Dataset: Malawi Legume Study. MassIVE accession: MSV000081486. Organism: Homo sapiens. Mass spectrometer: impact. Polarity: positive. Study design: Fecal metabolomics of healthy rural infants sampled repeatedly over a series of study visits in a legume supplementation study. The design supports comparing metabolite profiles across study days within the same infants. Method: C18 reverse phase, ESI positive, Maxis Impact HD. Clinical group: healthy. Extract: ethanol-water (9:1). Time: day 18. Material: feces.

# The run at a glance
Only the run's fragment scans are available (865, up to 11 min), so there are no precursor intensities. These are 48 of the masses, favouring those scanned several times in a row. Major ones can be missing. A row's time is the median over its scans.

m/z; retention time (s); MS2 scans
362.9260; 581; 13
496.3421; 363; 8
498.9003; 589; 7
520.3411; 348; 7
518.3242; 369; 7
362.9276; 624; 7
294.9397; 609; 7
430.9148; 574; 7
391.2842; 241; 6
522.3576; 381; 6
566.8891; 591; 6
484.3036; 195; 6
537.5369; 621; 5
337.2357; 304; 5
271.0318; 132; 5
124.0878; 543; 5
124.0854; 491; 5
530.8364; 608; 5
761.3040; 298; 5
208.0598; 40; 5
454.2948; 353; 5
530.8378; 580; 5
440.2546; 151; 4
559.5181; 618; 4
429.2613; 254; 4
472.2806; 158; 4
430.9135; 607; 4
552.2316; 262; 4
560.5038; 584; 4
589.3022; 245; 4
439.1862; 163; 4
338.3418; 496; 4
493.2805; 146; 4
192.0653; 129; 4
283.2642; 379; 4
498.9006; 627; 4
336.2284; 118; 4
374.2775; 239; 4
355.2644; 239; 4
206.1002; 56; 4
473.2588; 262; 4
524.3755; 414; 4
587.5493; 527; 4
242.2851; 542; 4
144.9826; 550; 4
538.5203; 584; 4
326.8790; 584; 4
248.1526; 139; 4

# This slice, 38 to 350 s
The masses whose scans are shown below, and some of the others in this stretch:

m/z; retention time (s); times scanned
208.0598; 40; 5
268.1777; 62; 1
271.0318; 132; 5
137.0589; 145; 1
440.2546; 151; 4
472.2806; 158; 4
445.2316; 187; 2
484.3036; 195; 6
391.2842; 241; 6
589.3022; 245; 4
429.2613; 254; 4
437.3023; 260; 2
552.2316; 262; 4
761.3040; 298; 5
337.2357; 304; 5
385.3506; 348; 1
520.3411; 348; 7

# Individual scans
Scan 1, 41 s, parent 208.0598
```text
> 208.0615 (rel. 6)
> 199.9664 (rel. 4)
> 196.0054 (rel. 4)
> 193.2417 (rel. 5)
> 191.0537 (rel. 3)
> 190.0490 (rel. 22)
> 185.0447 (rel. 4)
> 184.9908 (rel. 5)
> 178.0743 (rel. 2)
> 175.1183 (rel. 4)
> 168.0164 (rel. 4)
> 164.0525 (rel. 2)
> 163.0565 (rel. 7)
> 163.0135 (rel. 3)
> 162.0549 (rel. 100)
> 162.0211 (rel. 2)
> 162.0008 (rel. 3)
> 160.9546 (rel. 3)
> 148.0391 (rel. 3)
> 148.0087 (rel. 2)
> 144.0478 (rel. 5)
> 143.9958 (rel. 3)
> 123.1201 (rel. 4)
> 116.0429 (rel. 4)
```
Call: C10H10NO4+; most likely C10H9NO4 as [M+H]+. No structure assigned. This scan alone may not settle the call.
Annotated peaks:
  162.0549 C9H8NO2+ loss of CH2O2
  190.0490 C10H8NO3+ loss of H2O
  208.0615 C10H10NO4+ precursor

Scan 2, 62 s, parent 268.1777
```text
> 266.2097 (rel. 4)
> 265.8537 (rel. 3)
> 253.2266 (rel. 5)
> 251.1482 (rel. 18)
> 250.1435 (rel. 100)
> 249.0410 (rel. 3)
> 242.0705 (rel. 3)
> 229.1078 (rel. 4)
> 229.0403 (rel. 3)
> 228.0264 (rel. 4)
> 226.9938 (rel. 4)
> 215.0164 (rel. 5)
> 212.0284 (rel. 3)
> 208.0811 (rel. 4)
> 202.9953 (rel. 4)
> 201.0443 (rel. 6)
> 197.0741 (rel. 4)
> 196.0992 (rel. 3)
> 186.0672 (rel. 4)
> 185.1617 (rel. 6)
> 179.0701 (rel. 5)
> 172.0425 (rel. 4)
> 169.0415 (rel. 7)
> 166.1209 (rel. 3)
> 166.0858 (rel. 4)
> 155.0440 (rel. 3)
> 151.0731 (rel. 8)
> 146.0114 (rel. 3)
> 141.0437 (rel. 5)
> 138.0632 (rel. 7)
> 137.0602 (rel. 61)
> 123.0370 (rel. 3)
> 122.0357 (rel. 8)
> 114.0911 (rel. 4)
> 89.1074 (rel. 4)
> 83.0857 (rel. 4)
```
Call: No annotation.

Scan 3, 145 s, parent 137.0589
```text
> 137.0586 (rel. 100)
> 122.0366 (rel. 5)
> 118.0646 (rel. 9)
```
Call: Ion formula probably C8H9O2+. This scan alone may not settle the call.

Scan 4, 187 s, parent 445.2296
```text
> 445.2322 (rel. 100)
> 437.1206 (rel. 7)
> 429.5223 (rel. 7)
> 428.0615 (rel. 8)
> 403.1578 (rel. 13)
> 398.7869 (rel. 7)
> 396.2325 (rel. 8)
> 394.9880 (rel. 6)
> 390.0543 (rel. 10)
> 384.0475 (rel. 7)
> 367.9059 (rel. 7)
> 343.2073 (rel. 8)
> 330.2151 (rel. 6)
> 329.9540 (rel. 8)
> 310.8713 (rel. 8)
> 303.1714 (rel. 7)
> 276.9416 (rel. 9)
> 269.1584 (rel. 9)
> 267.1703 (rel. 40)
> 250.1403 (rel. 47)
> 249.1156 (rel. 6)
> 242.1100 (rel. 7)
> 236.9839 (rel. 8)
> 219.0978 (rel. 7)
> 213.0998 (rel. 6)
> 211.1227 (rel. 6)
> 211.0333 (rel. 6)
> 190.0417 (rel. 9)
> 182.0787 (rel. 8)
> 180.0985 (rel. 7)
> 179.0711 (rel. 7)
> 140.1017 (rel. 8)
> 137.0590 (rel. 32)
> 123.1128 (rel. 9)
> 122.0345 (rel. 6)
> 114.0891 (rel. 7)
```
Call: C24H33N2O6+; most likely C24H32N2O6 as [M+H]+. No structure assigned. This scan alone may not settle the call.
Annotated peaks:
  137.0590 C8H9O2+
  179.0711 C10H11O3+
  211.1227 C14H15N2+
  219.0978 C8H15N2O5+
  267.1703 C14H23N2O3+
  303.1714 C17H23N2O3+
  445.2322 C24H33N2O6+ precursor
Possible structures for C24H32N2O6 [M+H]+ (probability):
  JBIR-94, COc1cc(CCC(=O)NCCCCNC(=O)CCc2ccc(O)c(OC)c2)ccc1O (35%)
  other (65%)

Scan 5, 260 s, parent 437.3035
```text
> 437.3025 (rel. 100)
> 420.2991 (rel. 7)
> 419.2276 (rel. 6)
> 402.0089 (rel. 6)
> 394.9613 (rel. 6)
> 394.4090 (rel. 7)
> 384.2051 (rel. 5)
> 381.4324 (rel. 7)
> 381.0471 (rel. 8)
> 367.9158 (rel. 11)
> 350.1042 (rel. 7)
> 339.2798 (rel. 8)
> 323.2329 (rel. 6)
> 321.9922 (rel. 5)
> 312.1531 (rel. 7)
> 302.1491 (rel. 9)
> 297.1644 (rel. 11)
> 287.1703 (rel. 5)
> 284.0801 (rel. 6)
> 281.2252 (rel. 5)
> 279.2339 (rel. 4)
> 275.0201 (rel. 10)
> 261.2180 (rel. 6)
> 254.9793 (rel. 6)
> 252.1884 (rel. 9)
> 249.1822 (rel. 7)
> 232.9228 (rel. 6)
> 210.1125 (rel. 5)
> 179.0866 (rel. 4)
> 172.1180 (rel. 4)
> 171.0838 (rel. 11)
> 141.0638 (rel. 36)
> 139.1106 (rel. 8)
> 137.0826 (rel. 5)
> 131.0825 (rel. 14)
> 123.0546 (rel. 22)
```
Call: Ion formula probably C27H42NaO3+. Another ion of the same compound would help confirm this.

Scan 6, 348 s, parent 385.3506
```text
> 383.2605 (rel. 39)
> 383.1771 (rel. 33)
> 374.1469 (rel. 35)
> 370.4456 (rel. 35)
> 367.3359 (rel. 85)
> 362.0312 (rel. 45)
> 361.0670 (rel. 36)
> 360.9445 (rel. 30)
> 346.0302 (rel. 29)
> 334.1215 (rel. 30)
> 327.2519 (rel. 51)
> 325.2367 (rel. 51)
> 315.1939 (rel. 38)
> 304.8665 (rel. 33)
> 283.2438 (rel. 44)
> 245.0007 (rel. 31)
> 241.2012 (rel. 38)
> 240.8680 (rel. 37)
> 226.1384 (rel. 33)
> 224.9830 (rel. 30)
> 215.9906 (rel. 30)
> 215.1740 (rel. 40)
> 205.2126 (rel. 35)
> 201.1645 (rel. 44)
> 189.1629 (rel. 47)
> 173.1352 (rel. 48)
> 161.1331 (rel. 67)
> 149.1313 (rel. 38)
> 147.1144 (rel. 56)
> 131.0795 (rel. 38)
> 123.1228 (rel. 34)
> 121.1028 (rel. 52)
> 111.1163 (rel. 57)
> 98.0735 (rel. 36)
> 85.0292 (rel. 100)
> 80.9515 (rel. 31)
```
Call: By mass alone: 161.1331 C12H17+, 111.1163 C8H15+, 85.0292 C4H5O2+.

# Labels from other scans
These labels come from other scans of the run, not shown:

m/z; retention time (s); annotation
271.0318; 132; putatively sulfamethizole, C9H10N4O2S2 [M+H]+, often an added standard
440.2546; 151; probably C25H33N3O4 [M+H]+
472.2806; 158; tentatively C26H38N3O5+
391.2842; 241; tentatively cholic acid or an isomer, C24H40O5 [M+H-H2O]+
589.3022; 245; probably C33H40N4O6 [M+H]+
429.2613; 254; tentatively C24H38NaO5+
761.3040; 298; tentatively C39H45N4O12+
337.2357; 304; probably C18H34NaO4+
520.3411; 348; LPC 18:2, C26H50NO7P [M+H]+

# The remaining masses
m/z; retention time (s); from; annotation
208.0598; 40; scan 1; probably C10H9NO4 [M+H]+
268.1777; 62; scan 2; unlabelled
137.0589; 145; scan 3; tentatively C8H9O2+
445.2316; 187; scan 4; probably C24H32N2O6 [M+H]+
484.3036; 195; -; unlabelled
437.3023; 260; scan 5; tentatively C27H42NaO3+
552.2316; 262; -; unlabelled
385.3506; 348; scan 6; unlabelled